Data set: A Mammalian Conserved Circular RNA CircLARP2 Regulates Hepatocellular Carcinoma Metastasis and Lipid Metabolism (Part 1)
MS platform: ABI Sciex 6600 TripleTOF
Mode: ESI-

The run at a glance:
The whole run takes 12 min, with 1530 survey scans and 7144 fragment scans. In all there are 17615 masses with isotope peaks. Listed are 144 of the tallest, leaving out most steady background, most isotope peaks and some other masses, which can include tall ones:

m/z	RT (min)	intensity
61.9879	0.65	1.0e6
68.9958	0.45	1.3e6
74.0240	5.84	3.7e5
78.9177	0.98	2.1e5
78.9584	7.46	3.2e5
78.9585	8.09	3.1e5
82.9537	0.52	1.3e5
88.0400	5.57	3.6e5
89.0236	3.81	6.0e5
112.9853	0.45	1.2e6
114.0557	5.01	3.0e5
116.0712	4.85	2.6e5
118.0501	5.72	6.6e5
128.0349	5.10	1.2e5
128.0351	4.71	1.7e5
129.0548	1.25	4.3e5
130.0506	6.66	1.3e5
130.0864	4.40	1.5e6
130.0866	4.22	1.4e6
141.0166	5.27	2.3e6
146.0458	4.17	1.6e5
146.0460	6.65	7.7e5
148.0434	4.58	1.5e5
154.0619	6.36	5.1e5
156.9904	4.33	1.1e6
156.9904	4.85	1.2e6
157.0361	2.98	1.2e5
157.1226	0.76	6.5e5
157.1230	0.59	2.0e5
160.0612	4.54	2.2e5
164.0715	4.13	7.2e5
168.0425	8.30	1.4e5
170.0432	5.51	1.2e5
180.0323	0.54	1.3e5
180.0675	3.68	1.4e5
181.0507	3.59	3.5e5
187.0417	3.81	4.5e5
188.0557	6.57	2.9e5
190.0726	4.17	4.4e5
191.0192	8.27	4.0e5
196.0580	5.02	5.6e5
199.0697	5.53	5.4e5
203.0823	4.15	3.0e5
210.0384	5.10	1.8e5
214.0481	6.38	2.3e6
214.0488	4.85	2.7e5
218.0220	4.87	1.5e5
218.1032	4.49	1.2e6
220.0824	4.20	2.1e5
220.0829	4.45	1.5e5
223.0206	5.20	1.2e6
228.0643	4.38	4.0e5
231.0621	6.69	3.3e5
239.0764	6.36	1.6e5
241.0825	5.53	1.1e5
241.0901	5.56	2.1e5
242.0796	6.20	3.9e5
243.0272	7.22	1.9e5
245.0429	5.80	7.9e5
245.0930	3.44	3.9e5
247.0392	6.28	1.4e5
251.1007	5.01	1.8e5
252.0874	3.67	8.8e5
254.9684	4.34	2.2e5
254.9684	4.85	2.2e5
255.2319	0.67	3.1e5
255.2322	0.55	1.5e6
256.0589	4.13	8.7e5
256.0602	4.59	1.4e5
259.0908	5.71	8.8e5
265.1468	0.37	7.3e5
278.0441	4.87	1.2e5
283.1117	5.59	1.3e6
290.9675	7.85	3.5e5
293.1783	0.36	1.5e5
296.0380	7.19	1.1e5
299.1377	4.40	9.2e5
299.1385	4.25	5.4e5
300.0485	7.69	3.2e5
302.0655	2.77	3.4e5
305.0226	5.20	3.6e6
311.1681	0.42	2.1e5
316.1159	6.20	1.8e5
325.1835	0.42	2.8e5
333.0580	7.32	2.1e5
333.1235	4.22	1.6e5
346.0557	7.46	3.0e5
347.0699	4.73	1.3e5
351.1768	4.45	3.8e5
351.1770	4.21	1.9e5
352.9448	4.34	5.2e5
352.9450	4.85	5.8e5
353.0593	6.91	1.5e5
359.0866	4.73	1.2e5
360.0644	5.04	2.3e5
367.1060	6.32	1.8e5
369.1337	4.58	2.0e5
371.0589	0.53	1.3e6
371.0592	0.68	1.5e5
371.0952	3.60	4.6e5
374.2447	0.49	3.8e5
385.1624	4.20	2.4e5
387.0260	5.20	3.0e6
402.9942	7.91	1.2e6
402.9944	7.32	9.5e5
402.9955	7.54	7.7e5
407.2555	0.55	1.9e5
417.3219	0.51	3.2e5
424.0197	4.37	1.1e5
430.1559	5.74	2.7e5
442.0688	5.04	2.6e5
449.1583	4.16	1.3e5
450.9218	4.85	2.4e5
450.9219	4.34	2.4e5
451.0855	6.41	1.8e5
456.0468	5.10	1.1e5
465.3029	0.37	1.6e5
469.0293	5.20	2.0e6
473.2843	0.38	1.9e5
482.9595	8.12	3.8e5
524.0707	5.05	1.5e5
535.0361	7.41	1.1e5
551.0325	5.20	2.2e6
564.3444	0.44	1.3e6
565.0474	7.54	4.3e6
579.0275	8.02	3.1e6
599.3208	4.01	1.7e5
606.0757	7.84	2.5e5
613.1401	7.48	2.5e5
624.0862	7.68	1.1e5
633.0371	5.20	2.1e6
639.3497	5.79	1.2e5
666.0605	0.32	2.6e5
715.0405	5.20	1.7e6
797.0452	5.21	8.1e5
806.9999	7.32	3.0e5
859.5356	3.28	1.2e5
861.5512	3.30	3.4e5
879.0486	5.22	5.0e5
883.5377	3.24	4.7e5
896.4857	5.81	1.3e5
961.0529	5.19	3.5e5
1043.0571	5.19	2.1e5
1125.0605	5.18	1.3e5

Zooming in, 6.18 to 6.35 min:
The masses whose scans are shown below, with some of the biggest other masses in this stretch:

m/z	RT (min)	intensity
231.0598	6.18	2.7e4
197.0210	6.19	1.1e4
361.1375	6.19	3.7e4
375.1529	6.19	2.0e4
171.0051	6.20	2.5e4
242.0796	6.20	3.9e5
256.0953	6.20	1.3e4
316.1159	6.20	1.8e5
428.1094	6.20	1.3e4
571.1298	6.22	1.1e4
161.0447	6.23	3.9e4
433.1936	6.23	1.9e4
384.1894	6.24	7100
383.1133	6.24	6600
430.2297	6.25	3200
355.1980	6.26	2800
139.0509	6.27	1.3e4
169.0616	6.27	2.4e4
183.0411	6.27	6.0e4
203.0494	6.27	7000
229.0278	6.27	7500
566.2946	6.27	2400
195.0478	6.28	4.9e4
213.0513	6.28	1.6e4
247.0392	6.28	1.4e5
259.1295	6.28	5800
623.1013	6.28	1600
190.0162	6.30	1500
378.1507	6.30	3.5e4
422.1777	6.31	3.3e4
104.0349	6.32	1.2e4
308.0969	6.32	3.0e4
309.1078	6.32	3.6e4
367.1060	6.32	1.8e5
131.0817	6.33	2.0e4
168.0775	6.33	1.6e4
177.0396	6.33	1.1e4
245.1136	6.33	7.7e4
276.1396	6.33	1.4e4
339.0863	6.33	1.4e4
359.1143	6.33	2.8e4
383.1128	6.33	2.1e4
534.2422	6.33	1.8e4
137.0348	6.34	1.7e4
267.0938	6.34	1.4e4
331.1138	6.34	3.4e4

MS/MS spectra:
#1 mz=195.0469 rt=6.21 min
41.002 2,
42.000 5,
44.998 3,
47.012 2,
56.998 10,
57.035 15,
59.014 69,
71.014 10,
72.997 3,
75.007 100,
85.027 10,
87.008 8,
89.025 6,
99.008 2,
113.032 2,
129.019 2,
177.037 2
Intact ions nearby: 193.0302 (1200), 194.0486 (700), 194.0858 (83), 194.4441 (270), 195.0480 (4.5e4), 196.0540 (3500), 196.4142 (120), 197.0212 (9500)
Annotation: Small ions: 89.025 C3H5O3-, 71.014 C3H3O2-, 59.014 C2H3O2-, 57.035 C3H5O-, 56.998 C2HO2-.

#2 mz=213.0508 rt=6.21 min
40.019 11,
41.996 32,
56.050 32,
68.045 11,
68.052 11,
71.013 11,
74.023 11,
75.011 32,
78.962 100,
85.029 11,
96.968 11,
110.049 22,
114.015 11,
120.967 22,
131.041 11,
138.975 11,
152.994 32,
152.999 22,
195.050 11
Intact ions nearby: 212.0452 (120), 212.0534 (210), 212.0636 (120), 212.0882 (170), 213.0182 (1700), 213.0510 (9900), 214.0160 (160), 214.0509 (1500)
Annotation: Small ions: 71.013 C3H3O2-, 56.050 C3H6N-, 40.019 C2H2N-.

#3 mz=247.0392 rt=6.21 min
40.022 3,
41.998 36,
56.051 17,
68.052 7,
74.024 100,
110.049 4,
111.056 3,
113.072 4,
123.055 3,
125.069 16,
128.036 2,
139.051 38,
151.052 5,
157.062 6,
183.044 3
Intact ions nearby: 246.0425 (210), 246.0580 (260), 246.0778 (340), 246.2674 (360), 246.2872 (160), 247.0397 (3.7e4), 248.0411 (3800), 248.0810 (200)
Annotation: Ion C8H11N2O5S-, likely [M-H]- of C8H12N2O5S; structure open. Confidence 0.99. Likely class: Carboxylic acids and derivatives.
Peak formulas, by exact mass: 157.062 C6H9N2O3- | 151.052 C7H7N2O2- | 139.051 C6H7N2O2- | 74.024 C2H4NO2- | 56.051 C3H6N- | 41.998 CNO-

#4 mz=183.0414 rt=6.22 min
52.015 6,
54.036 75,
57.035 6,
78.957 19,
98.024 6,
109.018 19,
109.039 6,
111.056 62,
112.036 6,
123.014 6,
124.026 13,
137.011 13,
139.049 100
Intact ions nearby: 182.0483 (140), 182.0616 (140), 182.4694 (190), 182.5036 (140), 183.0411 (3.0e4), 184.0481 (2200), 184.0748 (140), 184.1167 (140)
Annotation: Ion C7H7N2O4-, likely [M-H]- of C7H8N2O4; structure open. Confidence 0.87.
Peak formulas, by exact mass: 111.056 C5H7N2O- | 109.018 C5H3NO2-• | 98.024 C4H4NO2- | 57.035 C3H5O- | 54.036 C3H4N-

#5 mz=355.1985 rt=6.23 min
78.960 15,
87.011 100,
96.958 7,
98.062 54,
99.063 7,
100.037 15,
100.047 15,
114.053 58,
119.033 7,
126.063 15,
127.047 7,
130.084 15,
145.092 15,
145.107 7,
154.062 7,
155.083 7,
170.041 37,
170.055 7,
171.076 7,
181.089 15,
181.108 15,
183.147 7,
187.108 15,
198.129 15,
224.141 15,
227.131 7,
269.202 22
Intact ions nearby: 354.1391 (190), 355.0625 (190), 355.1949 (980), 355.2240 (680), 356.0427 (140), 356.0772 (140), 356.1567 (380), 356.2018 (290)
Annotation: Ion formula probably C16H27N4O5-. A better scan would help confirm this.

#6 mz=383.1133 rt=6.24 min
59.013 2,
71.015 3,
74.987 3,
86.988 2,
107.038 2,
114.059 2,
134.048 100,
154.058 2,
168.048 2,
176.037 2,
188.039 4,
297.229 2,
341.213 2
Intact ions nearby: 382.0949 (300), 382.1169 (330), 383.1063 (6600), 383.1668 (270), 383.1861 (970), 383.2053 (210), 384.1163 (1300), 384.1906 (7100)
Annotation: [M-H]-, C14H20N6O5S, Nc1ncnc2c1ncn2C1OC(CSCCC(N)C(=O)O)C(O)C1O, S-adenosylhomocysteine [level 2].
Peak formulas, by exact mass: 188.039 C7H10NO3S-

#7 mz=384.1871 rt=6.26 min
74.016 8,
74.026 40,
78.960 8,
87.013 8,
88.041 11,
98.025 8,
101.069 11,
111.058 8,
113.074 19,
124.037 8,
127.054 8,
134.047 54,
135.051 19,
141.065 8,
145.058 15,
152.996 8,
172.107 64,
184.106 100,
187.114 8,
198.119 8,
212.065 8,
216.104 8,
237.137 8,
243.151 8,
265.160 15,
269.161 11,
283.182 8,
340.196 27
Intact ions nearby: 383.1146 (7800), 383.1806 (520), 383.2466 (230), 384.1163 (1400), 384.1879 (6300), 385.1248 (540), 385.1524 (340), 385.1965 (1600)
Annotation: Mass differences fit CO2 to 340.196. Small ions: 98.025 C4H4NO2-, 88.041 C3H6NO2-, 74.026 C2H4NO2-.

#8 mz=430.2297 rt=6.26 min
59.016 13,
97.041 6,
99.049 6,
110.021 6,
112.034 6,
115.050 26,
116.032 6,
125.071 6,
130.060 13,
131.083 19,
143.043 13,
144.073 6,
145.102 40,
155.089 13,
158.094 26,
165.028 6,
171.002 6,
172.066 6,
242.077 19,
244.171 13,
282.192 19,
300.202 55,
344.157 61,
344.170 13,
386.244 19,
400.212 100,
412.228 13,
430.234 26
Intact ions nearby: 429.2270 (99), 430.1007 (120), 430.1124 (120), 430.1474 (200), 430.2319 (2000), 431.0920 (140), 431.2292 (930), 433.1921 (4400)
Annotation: Small ions: 145.102 C11H13-, 97.041 C4H5N2O-.

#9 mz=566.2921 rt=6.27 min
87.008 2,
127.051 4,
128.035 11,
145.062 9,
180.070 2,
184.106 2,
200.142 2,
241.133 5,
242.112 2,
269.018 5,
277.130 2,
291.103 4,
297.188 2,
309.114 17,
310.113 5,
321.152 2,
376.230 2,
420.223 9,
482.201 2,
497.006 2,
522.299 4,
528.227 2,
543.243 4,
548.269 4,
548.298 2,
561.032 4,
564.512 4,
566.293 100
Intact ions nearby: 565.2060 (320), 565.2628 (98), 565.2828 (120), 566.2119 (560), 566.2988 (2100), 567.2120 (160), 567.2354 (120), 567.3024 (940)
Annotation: Mass differences fit CO2 to 522.299. Small ions: 87.008 C3H3O3-.

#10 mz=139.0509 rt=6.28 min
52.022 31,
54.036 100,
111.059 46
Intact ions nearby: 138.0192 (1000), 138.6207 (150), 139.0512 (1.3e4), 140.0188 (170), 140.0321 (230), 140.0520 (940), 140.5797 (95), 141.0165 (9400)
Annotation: Appears at about the same time as scan 3, whose fragments include this mass, so it may be a piece broken off in the ion source. From this scan alone: Ion formula probably C6H7N2O2-. Confidence 0.62.
Peak formulas, by exact mass: 54.036 C3H4N-

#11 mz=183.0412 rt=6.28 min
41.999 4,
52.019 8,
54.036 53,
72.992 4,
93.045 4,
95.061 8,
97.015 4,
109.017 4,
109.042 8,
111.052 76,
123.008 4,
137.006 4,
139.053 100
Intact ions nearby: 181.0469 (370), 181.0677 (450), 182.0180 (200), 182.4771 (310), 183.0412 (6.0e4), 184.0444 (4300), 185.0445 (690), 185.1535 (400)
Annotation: Ion C7H7N2O4-, likely [M-H]- of C7H8N2O4; structure open.

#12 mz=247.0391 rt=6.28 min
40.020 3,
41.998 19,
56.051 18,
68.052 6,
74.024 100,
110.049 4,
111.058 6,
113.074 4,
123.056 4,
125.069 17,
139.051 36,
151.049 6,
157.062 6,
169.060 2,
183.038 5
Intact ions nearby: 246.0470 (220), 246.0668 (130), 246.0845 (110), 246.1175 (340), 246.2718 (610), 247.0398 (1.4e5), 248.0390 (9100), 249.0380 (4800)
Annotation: Ion C8H11N2O5S-, likely [M-H]- of C8H12N2O5S; structure open. Confidence 0.99.
Peak formulas, by exact mass: 157.062 C6H9N2O3- | 139.051 C6H7N2O2- | 74.024 C2H4NO2- | 56.051 C3H6N- | 41.998 CNO-

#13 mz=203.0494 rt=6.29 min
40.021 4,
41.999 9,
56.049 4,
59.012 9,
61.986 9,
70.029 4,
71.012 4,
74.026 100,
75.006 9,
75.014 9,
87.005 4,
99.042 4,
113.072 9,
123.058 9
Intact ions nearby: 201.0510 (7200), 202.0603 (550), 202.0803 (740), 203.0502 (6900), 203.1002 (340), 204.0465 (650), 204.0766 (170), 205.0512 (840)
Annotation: Ion C7H11N2O3S-, likely [M-H]- of C7H12N2O3S; structure open. Confidence 0.94.
Structure candidates for C7H12N2O3S [M-H]-, most likely first: 0.13 O=C(O)CNC(=O)C1CCSCN1 (in silico) | 0.06 2-[(2-methyl-1,3-thiazolidine-4-carbonyl)amino]acetic acid, CC1NC(C(=O)NCC(=O)O)CS1 | 0.81 not listed
Peak formulas, by exact mass: 113.072 C5H9N2O- | 74.026 C2H4NO2- | 70.029 C3H4NO- | 41.999 CNO-

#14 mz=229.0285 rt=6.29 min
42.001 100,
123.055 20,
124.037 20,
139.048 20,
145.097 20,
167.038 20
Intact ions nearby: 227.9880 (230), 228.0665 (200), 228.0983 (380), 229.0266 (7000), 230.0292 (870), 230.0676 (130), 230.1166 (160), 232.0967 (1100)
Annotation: The ion is C8H9N2O4S-. Another ion of the same compound would help confirm this. Some main peaks are unassigned, so the spectrum may be mixed.

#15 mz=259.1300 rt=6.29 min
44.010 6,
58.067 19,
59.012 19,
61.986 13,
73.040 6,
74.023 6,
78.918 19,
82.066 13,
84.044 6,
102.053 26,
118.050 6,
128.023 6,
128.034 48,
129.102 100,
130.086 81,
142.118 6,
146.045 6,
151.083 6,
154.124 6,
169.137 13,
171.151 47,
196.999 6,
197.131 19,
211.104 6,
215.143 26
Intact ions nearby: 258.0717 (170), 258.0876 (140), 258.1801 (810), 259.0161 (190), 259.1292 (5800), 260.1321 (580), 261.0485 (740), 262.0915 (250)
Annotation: Ion formula probably C11H19N2O5-. Confidence 0.81. Likely class: Carboxylic acids and derivatives.
Peak formulas, by exact mass: 171.151 C9H19N2O- | 154.124 C9H16NO- | 146.045 C5H8NO4- | 129.102 C6H13N2O- | 128.034 C5H6NO3- | 118.050 C4H8NO3- | 82.066 C5H8N- | 73.040 C2H5N2O- | 58.067 C3H8N-

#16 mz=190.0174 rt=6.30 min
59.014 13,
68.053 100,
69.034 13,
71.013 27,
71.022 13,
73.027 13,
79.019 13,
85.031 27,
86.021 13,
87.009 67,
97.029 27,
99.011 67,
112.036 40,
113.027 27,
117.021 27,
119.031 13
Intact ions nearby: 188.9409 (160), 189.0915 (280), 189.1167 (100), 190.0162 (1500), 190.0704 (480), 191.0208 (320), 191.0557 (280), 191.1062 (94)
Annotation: Small ions: 87.009 C3H3O3-, 79.019 C5H3O-, 71.013 C3H3O2-, 59.014 C2H3O2-.

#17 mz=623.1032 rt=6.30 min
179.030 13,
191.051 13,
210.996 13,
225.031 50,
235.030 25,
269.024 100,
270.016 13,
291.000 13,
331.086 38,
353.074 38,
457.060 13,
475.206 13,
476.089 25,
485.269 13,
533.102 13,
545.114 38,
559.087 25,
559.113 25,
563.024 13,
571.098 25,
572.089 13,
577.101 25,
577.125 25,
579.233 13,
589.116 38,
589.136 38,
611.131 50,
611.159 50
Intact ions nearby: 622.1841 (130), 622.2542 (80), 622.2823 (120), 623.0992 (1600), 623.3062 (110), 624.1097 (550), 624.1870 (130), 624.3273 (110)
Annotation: Mass differences fit H2S to 589.116, CH2O2 + H2O to 559.087.

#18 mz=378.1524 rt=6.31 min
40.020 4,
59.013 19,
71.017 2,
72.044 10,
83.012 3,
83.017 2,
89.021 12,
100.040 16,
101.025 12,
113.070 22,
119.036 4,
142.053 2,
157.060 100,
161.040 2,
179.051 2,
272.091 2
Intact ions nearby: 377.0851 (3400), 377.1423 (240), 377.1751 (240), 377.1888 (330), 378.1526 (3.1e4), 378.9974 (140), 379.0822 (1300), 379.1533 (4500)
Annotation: Ion formula probably C14H24N3O9-.

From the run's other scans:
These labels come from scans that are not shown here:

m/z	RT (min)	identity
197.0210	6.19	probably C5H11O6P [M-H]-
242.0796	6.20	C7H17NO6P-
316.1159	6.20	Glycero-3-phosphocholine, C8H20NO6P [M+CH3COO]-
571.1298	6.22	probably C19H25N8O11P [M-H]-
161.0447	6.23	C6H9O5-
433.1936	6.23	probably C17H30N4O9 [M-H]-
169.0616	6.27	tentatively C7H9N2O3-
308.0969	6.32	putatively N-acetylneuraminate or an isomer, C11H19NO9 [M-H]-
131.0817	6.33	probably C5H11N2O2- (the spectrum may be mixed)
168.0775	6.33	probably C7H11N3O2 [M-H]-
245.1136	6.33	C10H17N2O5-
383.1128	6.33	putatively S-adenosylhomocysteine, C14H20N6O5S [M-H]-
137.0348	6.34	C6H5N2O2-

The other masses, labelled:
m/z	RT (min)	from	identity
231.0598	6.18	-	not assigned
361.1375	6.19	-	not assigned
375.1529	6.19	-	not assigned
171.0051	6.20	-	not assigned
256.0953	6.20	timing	probably [M-H]- of the molecule that gives 316.1159 (Glycero-3-phosphocholine)
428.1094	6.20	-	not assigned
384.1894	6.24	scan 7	not assigned
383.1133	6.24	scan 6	putatively S-adenosylhomocysteine, C14H20N6O5S [M-H]-
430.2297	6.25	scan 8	not assigned
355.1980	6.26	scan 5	tentatively C16H27N4O5-
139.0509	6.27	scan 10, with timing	C6H7N2O2-, probably an in-source fragment of the molecule that gives 247.0392 (C8H12N2O5S)
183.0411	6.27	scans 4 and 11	probably C7H8N2O4 [M-H]-
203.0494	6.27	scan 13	probably C7H12N2O3S [M-H]-
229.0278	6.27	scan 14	probably C8H9N2O4S- (the spectrum may be mixed)
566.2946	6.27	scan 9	not assigned
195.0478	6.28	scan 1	not assigned
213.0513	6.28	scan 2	not assigned
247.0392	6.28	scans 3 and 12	probably C8H12N2O5S [M-H]-
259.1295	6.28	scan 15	tentatively C11H19N2O5-
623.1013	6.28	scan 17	not assigned
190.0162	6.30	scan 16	not assigned
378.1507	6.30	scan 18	tentatively C14H24N3O9-
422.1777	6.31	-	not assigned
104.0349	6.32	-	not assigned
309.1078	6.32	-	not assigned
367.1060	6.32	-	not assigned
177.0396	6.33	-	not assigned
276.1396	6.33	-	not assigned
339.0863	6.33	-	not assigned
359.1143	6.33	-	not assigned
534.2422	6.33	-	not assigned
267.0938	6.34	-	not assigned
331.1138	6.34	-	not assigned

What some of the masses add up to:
- At 6.20 min, 2 masses probably come from one molecule, Glycero-3-phosphocholine (C8H20NO6P): 316.1159 [M+CH3COO]- and 256.0953 [M-H]-.
- At 6.28 min, 2 masses probably come from one molecule, C8H12N2O5S: 247.0392 [M-H]- and 139.0509 fragment.